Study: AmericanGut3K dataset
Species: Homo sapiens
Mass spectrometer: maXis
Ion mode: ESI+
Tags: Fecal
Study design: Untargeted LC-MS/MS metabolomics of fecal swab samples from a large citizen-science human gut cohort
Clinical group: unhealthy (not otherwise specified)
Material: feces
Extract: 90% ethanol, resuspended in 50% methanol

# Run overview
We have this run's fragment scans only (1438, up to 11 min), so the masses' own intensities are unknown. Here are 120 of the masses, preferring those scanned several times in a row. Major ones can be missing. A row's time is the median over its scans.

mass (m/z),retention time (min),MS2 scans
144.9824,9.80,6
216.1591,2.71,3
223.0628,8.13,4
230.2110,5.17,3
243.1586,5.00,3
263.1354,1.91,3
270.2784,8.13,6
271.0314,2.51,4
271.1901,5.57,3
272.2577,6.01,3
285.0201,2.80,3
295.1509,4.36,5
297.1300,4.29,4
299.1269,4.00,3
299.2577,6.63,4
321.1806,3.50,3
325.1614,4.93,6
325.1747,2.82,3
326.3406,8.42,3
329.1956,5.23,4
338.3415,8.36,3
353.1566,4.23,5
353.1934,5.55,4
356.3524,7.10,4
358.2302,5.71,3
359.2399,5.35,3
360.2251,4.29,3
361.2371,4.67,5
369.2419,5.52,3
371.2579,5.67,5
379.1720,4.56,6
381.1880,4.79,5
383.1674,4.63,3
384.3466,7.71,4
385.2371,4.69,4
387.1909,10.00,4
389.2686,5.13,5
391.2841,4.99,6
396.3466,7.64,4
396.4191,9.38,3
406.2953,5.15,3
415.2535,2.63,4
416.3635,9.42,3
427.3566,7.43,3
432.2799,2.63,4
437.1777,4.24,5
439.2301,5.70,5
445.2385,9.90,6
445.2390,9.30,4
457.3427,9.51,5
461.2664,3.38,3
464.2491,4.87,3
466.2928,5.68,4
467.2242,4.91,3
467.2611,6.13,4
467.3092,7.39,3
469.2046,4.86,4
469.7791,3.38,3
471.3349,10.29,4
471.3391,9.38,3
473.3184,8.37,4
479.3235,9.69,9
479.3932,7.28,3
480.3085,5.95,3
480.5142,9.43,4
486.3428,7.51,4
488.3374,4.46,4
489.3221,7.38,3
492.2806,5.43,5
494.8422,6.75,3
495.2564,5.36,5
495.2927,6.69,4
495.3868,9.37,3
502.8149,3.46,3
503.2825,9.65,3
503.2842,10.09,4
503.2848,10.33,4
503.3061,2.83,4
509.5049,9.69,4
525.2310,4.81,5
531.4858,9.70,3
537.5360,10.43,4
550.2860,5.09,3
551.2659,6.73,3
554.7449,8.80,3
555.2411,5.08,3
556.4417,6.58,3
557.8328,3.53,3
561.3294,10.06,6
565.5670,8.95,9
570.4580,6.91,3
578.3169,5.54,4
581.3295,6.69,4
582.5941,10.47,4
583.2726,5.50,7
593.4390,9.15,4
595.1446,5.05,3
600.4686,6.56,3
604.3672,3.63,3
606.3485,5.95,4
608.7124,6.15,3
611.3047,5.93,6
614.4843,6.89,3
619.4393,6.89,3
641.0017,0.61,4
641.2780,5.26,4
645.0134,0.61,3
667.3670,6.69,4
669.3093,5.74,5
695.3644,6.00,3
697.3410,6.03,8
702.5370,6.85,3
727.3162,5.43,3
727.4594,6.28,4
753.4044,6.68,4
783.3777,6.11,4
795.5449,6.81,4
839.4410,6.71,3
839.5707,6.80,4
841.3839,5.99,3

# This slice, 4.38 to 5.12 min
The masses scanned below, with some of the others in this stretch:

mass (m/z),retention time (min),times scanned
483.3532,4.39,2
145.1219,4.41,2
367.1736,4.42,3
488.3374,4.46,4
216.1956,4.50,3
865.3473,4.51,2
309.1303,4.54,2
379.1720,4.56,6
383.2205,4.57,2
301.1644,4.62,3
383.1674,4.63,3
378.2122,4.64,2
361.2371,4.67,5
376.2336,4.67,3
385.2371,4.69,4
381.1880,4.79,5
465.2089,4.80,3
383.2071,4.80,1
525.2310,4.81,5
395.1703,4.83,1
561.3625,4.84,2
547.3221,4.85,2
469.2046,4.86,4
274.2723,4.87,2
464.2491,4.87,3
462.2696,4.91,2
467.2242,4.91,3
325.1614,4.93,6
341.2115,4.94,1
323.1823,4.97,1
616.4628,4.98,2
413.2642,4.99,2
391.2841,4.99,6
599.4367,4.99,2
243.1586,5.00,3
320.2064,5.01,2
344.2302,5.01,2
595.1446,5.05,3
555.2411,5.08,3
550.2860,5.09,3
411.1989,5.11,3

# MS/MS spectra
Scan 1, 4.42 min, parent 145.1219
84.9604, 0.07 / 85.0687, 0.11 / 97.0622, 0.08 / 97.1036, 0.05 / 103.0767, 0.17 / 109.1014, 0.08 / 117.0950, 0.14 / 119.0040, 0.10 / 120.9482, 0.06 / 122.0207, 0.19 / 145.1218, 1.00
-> Ion C8H17O2+, likely [M+H]+ of C8H16O2; structure open.

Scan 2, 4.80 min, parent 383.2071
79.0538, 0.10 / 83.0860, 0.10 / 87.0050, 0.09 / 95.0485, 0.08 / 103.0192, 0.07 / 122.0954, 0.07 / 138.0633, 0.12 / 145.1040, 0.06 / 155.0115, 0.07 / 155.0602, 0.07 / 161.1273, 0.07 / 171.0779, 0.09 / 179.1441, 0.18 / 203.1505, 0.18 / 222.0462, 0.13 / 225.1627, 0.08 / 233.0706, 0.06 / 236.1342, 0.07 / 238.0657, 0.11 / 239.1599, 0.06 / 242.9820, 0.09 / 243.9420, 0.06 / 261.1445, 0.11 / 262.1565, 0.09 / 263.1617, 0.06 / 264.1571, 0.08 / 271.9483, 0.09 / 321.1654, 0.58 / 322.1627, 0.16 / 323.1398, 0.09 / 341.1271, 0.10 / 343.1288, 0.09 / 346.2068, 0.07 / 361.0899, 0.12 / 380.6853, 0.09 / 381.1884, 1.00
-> Low-mass fragments fit 122.0954 C8H12N+, 83.0860 C6H11+, 79.0538 C6H7+.

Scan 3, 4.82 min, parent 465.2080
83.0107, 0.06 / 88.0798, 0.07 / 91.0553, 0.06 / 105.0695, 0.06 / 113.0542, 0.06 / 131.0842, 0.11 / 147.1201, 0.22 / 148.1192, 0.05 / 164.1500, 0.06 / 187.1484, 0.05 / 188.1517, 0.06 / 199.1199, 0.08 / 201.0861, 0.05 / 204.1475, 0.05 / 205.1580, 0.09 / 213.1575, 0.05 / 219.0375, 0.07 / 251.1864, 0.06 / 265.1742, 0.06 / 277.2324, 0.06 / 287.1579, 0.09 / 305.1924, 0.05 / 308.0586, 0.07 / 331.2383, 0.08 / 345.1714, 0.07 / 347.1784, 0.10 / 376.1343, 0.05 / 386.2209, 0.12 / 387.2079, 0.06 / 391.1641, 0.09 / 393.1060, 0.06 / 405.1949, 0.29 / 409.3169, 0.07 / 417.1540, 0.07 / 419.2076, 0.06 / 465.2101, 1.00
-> Best ion formula, uncertain: C22H34NaO9+. A better scan would help confirm this.

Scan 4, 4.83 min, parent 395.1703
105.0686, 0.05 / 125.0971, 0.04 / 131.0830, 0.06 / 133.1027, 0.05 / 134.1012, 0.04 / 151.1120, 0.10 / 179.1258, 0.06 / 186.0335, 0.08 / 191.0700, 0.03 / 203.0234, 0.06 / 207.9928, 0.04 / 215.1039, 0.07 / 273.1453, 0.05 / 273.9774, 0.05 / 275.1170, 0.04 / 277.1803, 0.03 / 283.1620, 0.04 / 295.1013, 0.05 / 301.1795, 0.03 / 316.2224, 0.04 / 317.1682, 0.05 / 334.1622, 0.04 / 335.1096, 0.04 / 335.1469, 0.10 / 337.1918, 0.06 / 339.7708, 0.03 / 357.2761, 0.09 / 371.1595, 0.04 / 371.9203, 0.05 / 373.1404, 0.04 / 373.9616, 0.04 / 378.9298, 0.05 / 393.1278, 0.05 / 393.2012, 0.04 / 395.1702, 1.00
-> Best ion formula, uncertain: C20H27O8+.

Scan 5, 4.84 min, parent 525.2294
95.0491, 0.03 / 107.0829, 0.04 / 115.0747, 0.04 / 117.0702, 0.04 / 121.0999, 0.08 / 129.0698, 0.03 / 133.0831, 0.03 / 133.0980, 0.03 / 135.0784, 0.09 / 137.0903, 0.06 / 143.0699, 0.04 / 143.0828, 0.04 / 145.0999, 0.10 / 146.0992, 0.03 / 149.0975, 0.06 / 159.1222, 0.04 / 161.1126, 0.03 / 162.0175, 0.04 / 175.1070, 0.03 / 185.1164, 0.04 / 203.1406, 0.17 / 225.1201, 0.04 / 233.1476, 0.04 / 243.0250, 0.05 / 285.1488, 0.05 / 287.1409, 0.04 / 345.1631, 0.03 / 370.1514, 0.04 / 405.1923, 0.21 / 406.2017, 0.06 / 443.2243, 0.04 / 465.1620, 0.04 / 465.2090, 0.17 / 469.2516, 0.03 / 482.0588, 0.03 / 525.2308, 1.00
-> Best ion formula, uncertain: C24H38NaO11+. A better scan would help confirm this.
Peak formulas, by exact mass:
  525.2308 C24H38NaO11+ precursor
  465.2090 C22H34NaO9+
  405.1923 C22H29O7+
  285.1488 C18H21O3+
  203.1406 C12H20NaO+
  185.1164 C10H17O3+
  145.0999 C11H13+
  143.0699 C7H11O3+
  135.0784 C7H12NaO+
  129.0698 C10H9+
  121.0999 C9H13+
  117.0702 C9H9+
  115.0747 C6H11O2+
  95.0491 C6H7O+

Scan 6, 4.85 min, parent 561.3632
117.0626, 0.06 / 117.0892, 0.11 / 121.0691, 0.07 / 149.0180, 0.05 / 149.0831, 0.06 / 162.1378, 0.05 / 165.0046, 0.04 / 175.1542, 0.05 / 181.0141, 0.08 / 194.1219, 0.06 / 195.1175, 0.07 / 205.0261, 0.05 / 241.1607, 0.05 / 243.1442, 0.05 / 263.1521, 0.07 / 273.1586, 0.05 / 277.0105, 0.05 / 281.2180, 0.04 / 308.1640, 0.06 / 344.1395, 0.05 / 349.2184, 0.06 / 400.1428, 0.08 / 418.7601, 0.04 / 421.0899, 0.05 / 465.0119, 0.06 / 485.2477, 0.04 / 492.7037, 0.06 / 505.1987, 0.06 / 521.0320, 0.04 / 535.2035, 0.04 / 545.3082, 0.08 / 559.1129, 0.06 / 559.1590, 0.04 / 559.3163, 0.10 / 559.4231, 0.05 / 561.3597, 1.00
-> Best ion formula, uncertain: C27H54NaO10+. Another ion of the same compound would help confirm this.

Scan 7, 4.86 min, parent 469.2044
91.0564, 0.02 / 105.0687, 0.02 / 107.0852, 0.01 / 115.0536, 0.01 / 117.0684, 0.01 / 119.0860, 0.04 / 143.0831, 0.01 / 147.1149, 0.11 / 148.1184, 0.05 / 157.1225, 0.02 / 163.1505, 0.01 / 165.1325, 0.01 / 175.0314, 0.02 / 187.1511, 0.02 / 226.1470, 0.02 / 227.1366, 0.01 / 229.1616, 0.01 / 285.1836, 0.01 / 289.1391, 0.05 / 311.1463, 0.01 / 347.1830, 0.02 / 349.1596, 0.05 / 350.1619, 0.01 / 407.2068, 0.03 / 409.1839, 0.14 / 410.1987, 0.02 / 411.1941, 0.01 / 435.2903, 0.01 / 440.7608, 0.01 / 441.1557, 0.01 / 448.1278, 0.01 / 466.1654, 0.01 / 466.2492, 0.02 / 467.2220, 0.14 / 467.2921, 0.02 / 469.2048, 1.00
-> Best ion formula, uncertain: C21H34NaO10+.
Peak formulas, by exact mass:
  469.2048 C21H34NaO10+ precursor
  349.1596 C17H26NaO6+
  289.1391 C15H22NaO4+
  157.1225 C9H17O2+
  119.0860 C9H11+
  115.0536 C9H7+
  107.0852 C8H11+
  105.0687 C8H9+

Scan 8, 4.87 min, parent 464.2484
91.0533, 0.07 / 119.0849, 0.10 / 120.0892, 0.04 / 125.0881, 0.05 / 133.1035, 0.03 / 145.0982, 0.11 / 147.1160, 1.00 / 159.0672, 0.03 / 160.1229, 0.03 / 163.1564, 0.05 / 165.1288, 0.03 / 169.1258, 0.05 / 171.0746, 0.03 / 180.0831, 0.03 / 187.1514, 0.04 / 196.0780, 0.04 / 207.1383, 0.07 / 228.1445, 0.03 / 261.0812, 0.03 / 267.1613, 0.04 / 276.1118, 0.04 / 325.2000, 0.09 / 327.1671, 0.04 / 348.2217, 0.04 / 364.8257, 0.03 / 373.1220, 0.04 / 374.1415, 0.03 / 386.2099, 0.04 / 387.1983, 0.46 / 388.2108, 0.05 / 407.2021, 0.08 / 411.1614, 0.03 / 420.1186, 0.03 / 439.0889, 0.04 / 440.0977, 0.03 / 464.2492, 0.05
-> Best ion formula, uncertain: C21H38NO10+.
Peak formulas, by exact mass:
  464.2492 C21H38NO10+ precursor
  387.1983 C19H31O8+
  325.2000 C18H29O5+
  207.1383 C13H19O2+
  147.1160 C11H15+
  119.0849 C9H11+
  91.0533 C7H7+

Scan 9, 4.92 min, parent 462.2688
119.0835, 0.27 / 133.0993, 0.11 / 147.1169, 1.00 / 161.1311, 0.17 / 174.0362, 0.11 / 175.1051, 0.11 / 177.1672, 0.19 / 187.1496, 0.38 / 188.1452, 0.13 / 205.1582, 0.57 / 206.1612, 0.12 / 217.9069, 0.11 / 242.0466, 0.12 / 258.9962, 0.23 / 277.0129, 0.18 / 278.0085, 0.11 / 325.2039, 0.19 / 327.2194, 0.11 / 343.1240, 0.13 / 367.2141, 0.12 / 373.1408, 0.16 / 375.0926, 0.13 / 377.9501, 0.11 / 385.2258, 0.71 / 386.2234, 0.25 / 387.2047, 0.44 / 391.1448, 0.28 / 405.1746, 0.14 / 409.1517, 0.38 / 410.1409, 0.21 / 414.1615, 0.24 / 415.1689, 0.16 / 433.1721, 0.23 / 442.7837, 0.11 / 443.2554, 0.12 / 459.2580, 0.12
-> Ion formula C22H40NO9+; adduct and structure open. A better scan would help confirm this.

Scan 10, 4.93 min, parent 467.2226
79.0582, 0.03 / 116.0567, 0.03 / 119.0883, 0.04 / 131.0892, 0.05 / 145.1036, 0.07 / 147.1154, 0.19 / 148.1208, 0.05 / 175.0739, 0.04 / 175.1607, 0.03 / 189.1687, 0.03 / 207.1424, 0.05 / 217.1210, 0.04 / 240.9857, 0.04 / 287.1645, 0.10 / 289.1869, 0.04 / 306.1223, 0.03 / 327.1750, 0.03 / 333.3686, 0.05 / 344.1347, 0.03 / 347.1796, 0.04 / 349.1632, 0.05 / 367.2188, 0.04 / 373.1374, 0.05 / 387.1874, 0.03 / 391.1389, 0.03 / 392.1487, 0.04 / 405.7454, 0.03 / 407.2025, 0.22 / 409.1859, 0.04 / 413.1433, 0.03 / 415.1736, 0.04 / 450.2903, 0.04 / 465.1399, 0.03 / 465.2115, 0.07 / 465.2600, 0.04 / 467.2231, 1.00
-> Best ion formula, uncertain: C22H36NaO9+. A better scan would help confirm this.

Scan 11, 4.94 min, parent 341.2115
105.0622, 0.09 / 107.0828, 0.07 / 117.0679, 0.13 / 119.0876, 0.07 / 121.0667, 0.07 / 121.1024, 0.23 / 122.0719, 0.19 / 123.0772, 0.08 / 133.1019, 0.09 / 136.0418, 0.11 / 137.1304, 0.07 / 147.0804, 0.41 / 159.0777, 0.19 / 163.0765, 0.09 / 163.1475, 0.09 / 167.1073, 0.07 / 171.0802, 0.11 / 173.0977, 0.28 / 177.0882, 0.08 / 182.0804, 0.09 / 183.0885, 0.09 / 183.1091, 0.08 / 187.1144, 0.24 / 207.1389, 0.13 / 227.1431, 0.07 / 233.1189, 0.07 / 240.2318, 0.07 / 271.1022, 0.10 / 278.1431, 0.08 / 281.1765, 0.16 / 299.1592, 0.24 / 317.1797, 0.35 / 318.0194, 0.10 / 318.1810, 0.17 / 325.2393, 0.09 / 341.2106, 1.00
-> Ion formula C22H29O3+; adduct and structure open.

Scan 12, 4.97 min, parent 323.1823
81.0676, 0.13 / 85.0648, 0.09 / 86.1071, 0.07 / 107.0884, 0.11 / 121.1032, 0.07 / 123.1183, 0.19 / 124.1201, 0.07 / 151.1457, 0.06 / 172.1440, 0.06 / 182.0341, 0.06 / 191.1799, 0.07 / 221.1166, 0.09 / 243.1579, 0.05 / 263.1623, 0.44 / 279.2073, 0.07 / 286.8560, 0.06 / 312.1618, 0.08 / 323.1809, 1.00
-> Best ion formula, uncertain: C16H28NaO5+.
Peak formulas, by exact mass:
  323.1809 C16H28NaO5+ precursor
  263.1623 C14H24NaO3+
  243.1579 C13H23O4+
  221.1166 C13H17O3+
  191.1799 C14H23+
  85.0648 C5H9O+

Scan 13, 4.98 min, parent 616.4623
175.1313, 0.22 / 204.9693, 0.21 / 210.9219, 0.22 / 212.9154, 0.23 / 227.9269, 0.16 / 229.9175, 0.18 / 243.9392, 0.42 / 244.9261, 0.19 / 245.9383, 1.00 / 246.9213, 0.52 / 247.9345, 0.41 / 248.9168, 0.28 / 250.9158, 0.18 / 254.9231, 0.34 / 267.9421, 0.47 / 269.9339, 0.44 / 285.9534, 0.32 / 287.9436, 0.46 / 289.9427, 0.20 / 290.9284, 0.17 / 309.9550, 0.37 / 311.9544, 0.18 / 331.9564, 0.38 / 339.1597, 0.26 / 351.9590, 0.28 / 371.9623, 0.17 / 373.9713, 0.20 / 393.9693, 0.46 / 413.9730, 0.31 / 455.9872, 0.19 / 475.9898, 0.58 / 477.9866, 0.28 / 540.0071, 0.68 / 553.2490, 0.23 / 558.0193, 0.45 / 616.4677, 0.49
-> Best ion formula, uncertain: C30H66NO11+. A better scan would help confirm this. Much of the strong signal is not assigned to this ion.

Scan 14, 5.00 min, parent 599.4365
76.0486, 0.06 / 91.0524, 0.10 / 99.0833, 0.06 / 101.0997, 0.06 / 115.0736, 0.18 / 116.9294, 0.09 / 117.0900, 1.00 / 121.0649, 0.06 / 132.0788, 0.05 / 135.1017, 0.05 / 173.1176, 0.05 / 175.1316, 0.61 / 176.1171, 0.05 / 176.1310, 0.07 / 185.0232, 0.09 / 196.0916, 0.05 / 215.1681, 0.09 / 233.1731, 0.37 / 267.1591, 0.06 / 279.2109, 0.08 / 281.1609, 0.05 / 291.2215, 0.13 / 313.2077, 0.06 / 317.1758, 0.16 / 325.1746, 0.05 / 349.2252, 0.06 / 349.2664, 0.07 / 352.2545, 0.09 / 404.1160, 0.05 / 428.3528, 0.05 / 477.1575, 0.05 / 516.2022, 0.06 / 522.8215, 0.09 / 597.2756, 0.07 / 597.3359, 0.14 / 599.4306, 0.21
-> [M+H]+ of C30H62O11; best candidate, uncertain: PPG (10), CC(O)COC(C)COC(C)COC(C)COC(C)COC(C)COC(C)COC(C)COC(C)COC(C)CO. Likely class: Organooxygen compounds.
Structure candidates for C30H62O11 [M+H]+, most likely first:
  PPG (10), CC(O)COC(C)COC(C)COC(C)COC(C)COC(C)COC(C)COC(C)COC(C)COC(C)CO 0.52
  CC(O)COC(C)COC(C)COC(C)COC(C)COCC(C)OCC(C)OCC(C)OCC(C)OCC(C)O 0.16
  none of these 0.32
Peak formulas, by exact mass:
  599.4306 C30H63O11+ precursor
  317.1758 C19H25O4+
  279.2109 C21H27+
  267.1591 C15H23O4+
  233.1731 C12H25O4+
  175.1316 C9H19O3+
  173.1176 C9H17O3+
  135.1017 C6H15O3+
  121.0649 C8H9O+
  117.0900 C6H13O2+

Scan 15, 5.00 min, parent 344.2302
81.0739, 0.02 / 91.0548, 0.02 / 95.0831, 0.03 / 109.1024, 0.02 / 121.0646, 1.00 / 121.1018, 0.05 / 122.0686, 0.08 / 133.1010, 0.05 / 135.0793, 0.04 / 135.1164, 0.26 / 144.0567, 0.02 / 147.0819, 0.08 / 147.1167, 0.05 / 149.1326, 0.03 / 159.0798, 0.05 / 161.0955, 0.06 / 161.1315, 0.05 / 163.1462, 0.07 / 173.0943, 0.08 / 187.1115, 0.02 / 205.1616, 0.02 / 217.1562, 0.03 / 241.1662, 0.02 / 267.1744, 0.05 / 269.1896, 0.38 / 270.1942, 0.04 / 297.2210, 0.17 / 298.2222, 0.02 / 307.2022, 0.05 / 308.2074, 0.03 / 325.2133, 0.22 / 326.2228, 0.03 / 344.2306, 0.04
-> Low-mass fragments fit 135.1164 C10H15+, 121.1018 C9H13+.

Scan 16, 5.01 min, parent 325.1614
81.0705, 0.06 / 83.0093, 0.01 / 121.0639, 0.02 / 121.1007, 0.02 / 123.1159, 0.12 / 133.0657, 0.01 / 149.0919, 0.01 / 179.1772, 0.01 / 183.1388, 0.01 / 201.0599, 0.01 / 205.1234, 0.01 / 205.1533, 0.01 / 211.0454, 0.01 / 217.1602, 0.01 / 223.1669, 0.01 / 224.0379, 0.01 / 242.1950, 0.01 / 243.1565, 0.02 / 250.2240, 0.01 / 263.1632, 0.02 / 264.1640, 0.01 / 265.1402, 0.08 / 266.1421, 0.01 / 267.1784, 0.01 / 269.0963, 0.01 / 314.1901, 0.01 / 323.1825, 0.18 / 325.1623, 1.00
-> Ion C15H26NaO6+, likely [M+Na]+ of C15H26O6; structure open.
Structure candidates for C15H26O6 [M+Na]+, most likely first:
  2,2-bis(acetyloxymethyl)heptyl acetate, CCCCCC(COC(C)=O)(COC(C)=O)COC(C)=O 0.08
  (3,6-diacetyloxy-2,4-dimethylheptyl) acetate, CC(=O)OCC(C)C(OC(C)=O)C(C)CC(C)OC(C)=O 0.08
  none of these 0.84
Peak formulas, by exact mass:
  325.1623 C15H26NaO6+ precursor
  265.1402 C13H22NaO4+
  243.1565 C11H24NaO4+
  123.1159 C9H15+
  121.1007 C9H13+
  121.0639 C8H9O+
  83.0093 C2H4NaO2+
  81.0705 C6H9+

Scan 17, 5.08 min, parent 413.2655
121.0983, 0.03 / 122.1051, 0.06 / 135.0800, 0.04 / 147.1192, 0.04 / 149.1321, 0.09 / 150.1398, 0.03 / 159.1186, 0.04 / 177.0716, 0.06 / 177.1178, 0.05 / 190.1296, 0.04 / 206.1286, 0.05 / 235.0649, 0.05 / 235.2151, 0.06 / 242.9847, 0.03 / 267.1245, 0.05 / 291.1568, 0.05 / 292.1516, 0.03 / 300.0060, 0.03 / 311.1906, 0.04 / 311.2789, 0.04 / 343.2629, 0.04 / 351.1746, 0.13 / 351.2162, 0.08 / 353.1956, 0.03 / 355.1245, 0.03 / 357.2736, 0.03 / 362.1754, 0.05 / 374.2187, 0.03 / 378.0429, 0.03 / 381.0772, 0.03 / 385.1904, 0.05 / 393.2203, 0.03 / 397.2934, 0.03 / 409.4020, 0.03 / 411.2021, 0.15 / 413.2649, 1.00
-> Best ion formula, uncertain: C24H38NaO4+. A better scan would help confirm this.

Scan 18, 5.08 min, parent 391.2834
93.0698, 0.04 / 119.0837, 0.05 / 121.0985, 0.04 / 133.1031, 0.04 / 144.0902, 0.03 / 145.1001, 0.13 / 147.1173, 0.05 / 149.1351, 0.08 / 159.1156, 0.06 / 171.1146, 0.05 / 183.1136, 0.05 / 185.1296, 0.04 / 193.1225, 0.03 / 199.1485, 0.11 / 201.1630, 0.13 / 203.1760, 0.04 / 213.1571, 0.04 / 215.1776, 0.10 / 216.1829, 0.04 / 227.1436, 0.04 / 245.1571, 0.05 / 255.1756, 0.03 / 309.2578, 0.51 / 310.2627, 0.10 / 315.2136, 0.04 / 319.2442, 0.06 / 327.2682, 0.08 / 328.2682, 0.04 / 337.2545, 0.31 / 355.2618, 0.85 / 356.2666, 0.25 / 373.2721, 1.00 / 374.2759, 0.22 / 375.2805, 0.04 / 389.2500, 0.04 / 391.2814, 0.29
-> C24H38O4, [M+H]+: 12-Ketolithocholic acid or an isomer (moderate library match). C12CCC3C(CC(=O)C4(C)C(C(C)CCC(=O)O)CCC34)C1(C)CCC(O)C2. Compound class: Lipids and lipid-like molecules > Steroids and steroid derivatives.
Peak formulas, by exact mass:
  391.2814 C24H39O4+ precursor
  373.2721 C24H37O3+
  355.2618 C24H35O2+
  327.2682 C23H35O+
  309.2578 C23H33+
  215.1776 C16H23+
  201.1630 C15H21+
  199.1485 C15H19+
  193.1225 C12H17O2+
  145.1001 C11H13+

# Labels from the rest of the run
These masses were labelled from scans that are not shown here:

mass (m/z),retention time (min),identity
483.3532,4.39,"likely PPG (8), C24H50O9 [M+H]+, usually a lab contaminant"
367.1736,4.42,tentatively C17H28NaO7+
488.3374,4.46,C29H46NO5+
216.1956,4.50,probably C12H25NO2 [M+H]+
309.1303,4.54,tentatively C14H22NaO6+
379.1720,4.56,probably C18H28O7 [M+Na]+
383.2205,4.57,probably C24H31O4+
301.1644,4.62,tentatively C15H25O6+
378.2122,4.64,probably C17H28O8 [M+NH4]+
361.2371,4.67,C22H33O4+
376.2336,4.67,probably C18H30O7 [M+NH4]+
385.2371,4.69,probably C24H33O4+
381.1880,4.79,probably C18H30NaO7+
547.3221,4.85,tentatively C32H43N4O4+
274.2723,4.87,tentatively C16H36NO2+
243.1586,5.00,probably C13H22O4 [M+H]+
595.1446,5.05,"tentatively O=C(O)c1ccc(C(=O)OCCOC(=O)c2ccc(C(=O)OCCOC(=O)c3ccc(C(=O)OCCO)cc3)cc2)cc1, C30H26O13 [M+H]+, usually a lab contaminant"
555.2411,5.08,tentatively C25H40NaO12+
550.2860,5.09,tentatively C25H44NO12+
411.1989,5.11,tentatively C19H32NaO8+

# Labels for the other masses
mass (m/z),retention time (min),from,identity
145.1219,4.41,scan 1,probably C8H16O2 [M+H]+
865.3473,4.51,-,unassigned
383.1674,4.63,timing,probably [M+Na]+ of the molecule that gives 378.2122 (C17H28O8)
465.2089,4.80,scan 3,tentatively C22H34NaO9+
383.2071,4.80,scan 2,unassigned
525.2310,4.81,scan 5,tentatively C24H38NaO11+
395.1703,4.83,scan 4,tentatively C20H27O8+
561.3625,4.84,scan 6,tentatively C27H54NaO10+
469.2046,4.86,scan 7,tentatively C21H34NaO10+
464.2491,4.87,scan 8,tentatively C21H38NO10+
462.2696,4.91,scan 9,probably C22H40NO9+
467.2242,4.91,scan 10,tentatively C22H36NaO9+
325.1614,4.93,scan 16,probably C15H26O6 [M+Na]+
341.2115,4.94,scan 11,probably C22H29O3+
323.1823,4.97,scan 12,tentatively C16H28NaO5+
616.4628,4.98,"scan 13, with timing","probably [M+NH4]+ of the molecule that gives 599.4367 (tentatively PPG (10)), usually a lab contaminant"
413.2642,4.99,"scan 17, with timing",probably [M+Na]+ of the molecule that gives 391.2841 (tentatively 12-Ketolithocholic acid or an isomer)
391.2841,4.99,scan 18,"tentatively 12-Ketolithocholic acid or an isomer, C24H38O4 [M+H]+"
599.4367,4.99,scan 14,"tentatively PPG (10), C30H62O11 [M+H]+, usually a lab contaminant"
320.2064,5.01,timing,probably [M+NH4]+ of the molecule that gives 325.1614 (C15H26O6)
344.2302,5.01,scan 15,unassigned

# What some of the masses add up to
- At 4.64 min, 2 masses probably come from one molecule, C17H28O8: 378.2122 [M+NH4]+ and 383.1674 [M+Na]+.
- At 4.93 min, 2 masses probably come from one molecule, C15H26O6: 325.1614 [M+Na]+ and 320.2064 [M+NH4]+.
- At 4.99 min, 2 masses probably come from one molecule, tentatively 12-Ketolithocholic acid or an isomer (C24H38O4): 391.2841 [M+H]+ and 413.2642 [M+Na]+.
- At 4.99 min, 2 masses probably come from one molecule, tentatively PPG (10) (C30H62O11), usually a lab contaminant: 599.4367 [M+H]+ and 616.4628 [M+NH4]+.